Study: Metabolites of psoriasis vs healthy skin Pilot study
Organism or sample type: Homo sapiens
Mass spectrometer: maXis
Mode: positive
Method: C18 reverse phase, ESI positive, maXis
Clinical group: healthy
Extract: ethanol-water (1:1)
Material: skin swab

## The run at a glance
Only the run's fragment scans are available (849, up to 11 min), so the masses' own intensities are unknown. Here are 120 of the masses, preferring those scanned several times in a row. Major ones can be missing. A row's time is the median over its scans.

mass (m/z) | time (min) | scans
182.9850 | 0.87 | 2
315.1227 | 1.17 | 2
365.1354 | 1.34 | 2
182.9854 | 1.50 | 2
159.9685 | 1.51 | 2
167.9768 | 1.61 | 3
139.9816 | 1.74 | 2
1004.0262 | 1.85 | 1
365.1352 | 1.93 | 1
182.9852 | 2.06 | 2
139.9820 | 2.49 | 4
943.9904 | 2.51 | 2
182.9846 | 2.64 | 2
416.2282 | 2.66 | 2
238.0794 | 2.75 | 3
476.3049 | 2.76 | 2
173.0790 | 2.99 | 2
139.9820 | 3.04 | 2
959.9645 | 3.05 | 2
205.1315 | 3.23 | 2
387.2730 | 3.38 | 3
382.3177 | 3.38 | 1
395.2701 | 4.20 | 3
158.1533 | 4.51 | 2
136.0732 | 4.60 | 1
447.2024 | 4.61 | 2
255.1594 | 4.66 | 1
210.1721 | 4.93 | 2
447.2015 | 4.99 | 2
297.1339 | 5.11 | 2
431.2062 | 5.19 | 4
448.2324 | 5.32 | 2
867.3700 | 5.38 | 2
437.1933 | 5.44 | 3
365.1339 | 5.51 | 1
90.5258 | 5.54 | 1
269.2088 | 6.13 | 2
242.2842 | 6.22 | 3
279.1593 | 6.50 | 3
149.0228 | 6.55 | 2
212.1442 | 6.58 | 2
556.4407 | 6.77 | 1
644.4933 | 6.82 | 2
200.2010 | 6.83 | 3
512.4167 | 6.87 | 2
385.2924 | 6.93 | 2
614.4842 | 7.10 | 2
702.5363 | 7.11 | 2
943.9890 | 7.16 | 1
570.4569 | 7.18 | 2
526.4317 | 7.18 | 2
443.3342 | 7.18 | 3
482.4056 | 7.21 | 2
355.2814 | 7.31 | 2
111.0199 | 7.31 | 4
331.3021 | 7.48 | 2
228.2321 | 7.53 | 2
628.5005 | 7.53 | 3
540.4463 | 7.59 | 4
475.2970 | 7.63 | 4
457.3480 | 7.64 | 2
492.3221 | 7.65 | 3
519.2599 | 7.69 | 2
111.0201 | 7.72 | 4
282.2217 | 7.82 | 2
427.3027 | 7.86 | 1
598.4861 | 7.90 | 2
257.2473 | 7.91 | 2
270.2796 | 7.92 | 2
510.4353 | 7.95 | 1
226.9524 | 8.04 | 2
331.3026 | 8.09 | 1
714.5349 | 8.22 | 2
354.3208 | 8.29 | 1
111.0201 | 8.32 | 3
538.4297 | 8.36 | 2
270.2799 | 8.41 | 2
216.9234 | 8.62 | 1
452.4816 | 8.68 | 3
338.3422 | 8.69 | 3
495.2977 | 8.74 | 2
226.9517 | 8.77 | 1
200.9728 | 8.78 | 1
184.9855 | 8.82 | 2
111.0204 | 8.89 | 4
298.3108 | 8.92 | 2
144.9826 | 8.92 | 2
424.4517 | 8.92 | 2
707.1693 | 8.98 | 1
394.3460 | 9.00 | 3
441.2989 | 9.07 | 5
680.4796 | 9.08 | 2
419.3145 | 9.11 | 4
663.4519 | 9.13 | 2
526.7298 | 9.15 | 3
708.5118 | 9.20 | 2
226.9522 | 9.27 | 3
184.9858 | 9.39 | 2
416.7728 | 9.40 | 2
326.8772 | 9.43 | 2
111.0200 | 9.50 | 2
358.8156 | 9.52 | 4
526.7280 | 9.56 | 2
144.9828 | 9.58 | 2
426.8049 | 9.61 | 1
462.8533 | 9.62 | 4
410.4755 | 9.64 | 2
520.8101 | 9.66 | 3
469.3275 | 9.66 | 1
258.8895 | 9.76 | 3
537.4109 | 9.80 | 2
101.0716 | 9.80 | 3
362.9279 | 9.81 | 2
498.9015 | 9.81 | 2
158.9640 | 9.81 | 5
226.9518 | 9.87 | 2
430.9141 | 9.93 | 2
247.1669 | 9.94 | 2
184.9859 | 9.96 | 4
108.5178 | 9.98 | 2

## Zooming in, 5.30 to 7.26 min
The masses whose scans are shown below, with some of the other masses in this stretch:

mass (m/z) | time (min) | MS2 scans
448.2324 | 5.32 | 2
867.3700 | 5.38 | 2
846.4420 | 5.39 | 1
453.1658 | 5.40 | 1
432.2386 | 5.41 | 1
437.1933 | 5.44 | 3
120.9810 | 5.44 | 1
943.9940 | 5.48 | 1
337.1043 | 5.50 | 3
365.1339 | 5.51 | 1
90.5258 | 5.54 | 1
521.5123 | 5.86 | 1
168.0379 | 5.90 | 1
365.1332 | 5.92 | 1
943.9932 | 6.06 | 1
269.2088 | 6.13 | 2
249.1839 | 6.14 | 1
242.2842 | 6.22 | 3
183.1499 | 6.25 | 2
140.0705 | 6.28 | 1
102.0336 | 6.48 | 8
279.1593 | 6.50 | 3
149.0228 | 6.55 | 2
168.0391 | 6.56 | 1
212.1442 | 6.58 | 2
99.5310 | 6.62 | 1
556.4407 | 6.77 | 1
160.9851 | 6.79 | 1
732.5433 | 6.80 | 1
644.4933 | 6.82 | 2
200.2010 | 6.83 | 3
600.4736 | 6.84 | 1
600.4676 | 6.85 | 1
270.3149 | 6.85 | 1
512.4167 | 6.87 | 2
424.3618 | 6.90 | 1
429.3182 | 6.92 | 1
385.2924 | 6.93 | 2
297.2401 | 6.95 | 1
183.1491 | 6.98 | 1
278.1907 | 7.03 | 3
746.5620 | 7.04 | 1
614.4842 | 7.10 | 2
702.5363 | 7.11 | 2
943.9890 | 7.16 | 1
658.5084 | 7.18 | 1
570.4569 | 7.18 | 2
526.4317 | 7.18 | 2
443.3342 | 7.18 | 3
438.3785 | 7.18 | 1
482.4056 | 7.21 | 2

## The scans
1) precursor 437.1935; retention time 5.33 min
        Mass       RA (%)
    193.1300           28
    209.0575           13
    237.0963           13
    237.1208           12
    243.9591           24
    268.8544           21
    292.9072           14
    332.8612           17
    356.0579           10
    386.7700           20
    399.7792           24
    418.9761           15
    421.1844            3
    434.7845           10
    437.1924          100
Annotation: Tentative composition C24H30NaO6+. Another ion of the same compound would help confirm this. Much of the strong signal is not assigned to this ion.

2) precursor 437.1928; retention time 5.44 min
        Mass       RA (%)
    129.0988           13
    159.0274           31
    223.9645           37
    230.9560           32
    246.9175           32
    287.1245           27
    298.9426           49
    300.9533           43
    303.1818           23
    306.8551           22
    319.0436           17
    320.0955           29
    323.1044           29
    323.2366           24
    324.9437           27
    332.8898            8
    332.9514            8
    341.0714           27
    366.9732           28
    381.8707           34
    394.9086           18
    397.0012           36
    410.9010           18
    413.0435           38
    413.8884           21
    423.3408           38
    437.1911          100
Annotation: Tentative composition C24H30NaO6+. Another ion of the same compound would help confirm this. Much of the strong signal is not assigned to this ion.

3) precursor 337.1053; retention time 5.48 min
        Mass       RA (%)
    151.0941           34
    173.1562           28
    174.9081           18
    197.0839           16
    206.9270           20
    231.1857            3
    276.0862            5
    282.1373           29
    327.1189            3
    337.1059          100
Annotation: Tentative composition C18H18NaO5+. Another ion of the same compound would help confirm this. Much of the strong signal is not assigned to this ion.

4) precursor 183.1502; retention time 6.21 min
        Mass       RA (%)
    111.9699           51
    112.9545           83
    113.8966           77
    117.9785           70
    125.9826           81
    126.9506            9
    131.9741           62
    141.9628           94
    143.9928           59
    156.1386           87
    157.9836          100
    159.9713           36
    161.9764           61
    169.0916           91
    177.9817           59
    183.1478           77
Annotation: Neutral losses: HCN to 156.1386. Formula: undetermined. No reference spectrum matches.

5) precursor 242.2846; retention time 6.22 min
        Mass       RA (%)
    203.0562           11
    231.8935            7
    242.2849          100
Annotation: Tentative composition C16H36N+. This scan alone may not settle the call.

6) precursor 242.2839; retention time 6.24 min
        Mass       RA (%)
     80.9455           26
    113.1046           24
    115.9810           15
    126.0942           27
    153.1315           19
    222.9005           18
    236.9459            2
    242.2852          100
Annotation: Tentative composition C16H36N+. This scan alone may not settle the call. Much of the strong signal is not assigned to this ion.

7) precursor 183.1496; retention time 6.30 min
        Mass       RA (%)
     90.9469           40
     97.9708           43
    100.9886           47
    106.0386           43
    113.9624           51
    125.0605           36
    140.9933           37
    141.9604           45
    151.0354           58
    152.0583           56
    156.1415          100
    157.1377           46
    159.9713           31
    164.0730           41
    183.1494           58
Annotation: Tentative composition C10H19N2O+. This spectrum alone may not be enough to confirm it. Much of the strong signal is not assigned to this ion.

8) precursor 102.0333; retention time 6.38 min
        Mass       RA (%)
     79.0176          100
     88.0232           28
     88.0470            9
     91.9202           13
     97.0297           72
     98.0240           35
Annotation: Formula: undetermined. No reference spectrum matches.

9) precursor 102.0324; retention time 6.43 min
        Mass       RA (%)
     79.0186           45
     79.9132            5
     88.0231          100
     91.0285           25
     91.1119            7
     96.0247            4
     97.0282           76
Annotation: Formula: undetermined. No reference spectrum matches.

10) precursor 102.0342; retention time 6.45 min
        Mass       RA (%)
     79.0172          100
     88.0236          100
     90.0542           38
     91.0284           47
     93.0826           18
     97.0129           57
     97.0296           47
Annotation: Formula: undetermined. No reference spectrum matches.

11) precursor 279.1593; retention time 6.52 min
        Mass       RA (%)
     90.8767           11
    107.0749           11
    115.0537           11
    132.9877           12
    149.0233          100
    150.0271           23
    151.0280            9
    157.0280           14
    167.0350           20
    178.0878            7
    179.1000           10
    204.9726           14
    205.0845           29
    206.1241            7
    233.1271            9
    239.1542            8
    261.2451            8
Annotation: Ion formula C16H23O4+; adduct and structure open. This scan alone may not settle the call.

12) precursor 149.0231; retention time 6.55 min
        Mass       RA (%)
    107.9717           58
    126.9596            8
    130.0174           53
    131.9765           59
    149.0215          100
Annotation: Reads as inorganic or metal-containing ion.

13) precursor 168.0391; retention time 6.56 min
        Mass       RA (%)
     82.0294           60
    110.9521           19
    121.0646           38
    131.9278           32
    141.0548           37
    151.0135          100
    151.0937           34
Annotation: Neutral losses: NH3 to 151.0135. Formula: undetermined. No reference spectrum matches.

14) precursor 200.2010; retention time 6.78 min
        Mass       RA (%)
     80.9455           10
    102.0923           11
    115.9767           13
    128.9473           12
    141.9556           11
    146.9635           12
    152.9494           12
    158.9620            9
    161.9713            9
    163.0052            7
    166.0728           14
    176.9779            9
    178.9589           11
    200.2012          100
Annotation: Likely formula C12H25NO ([M+H]+, ion C12H26NO+).

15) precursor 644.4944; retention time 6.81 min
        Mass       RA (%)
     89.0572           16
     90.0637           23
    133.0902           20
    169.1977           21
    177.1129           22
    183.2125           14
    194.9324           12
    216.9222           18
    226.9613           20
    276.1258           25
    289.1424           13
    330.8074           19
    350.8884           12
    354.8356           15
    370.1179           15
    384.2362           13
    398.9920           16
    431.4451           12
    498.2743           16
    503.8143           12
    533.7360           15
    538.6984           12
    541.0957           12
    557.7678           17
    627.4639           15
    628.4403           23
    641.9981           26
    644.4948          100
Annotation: Tentative composition C32H70NO11+. Much of the strong signal is not assigned to this ion.

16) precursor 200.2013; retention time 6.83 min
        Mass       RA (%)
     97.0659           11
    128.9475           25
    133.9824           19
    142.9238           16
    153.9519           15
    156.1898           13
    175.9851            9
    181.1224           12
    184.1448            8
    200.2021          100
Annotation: Tentative composition C12H26NO+.

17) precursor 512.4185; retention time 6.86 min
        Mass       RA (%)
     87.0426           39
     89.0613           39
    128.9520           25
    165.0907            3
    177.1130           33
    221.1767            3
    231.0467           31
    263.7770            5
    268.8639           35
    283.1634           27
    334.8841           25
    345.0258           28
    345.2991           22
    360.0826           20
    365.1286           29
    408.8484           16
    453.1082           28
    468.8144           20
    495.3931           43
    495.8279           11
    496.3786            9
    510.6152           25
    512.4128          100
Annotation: Tentative composition C26H58NO8+. This scan alone may not settle the call. Much of the strong signal is not assigned to this ion.

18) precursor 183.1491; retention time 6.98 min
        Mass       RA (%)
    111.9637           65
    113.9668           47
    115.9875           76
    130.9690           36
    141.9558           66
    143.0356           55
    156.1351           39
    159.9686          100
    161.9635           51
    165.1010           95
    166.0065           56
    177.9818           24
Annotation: Tentative composition C10H19N2O+. This spectrum alone may not be enough to confirm it. Much of the strong signal is not assigned to this ion.

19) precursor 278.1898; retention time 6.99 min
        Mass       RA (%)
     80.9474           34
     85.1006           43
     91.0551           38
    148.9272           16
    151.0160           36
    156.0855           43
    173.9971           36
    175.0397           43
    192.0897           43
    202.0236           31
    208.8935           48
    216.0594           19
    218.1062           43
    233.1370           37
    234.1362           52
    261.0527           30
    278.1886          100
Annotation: Tentative composition C20H24N+. This scan alone may not settle the call. Much of the strong signal is not assigned to this ion.

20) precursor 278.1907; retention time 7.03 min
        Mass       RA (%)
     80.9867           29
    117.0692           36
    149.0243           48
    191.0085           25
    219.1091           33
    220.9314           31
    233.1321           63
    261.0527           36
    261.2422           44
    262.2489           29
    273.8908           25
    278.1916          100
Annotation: Tentative composition C20H24N+. Much of the strong signal is not assigned to this ion.

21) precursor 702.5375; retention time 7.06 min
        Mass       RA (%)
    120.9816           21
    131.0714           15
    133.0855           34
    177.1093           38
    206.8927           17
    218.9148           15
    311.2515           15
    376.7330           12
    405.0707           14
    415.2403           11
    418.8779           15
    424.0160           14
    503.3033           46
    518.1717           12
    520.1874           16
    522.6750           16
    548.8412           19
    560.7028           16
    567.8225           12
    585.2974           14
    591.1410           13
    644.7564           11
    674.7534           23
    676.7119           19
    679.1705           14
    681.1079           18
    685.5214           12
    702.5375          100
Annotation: Tentative composition C35H76NO12+. Much of the strong signal is not assigned to this ion.

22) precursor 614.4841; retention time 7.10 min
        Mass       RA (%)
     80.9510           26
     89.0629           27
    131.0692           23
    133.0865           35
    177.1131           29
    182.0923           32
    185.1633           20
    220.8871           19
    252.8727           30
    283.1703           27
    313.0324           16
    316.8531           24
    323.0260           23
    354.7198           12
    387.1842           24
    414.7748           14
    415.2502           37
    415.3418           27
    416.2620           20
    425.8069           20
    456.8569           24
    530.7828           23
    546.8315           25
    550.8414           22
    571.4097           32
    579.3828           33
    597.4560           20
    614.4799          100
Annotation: Neutral losses: NH3 to 597.4560. Formula: undetermined. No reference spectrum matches.

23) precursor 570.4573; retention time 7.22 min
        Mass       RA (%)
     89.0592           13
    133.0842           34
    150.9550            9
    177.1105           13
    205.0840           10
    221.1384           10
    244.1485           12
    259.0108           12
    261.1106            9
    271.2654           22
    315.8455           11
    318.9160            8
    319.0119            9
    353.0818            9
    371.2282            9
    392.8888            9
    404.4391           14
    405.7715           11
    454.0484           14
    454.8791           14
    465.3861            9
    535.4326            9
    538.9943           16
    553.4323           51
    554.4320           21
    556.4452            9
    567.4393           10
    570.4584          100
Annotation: Tentative composition C29H64NO9+. This spectrum alone may not be enough to confirm it.

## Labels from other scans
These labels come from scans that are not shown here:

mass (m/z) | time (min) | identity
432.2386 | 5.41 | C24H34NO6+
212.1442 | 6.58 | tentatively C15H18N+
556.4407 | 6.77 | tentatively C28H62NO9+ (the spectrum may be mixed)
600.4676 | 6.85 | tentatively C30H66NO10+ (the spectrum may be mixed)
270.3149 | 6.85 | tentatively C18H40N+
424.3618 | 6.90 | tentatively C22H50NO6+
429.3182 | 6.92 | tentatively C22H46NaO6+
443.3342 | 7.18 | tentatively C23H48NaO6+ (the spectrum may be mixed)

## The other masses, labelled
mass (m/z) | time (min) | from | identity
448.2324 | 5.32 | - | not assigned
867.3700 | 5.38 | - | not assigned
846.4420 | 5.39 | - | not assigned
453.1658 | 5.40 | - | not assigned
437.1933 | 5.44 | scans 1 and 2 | tentatively C24H30NaO6+ (the spectrum may be mixed)
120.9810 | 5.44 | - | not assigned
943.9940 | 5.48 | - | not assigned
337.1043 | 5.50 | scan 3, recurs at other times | tentatively C18H18NaO5+ (the spectrum may be mixed) (perhaps background, or a peak's tail)
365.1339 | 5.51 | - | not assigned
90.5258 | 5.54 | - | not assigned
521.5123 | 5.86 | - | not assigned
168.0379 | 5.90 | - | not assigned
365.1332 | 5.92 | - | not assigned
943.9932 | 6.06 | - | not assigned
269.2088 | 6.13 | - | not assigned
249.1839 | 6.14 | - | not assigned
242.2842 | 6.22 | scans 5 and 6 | tentatively C16H36N+
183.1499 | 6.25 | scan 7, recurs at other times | tentatively C10H19N2O+ (the spectrum may be mixed) (perhaps background, or a peak's tail)
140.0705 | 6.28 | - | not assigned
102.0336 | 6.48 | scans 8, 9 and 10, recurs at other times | not assigned (perhaps background, or a peak's tail)
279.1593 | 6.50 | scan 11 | probably C16H23O4+
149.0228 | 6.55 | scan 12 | probably an inorganic or metal-containing ion
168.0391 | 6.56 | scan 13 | not assigned
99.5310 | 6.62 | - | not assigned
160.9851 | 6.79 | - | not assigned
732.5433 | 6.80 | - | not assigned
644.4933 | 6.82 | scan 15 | tentatively C32H70NO11+ (the spectrum may be mixed)
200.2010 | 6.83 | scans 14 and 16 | probably C12H25NO [M+H]+
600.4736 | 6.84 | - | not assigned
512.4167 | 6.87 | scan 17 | tentatively C26H58NO8+ (the spectrum may be mixed)
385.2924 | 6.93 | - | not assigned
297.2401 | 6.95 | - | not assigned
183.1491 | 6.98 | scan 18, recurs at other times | tentatively C10H19N2O+ (the spectrum may be mixed) (perhaps background, or a peak's tail)
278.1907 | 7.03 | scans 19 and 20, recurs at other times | tentatively C20H24N+ (the spectrum may be mixed) (perhaps background, or a peak's tail)
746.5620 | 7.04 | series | probably an ethoxylated polymer, in a series with steps of C2H4O
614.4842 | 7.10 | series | probably an ethoxylated polymer, in a series with steps of C2H4O
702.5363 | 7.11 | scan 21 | tentatively C35H76NO12+ (the spectrum may be mixed), in a PEG-type series, so probably a contaminant
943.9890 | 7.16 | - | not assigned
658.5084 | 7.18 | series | probably an ethoxylated polymer, in a series with steps of C2H4O
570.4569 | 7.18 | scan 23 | tentatively C29H64NO9+, in a PEG-type series, so probably a contaminant
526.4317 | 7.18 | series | probably an ethoxylated polymer, in a series with steps of C2H4O
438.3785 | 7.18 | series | probably an ethoxylated polymer, in a series with steps of C2H4O
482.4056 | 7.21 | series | probably an ethoxylated polymer, in a series with steps of C2H4O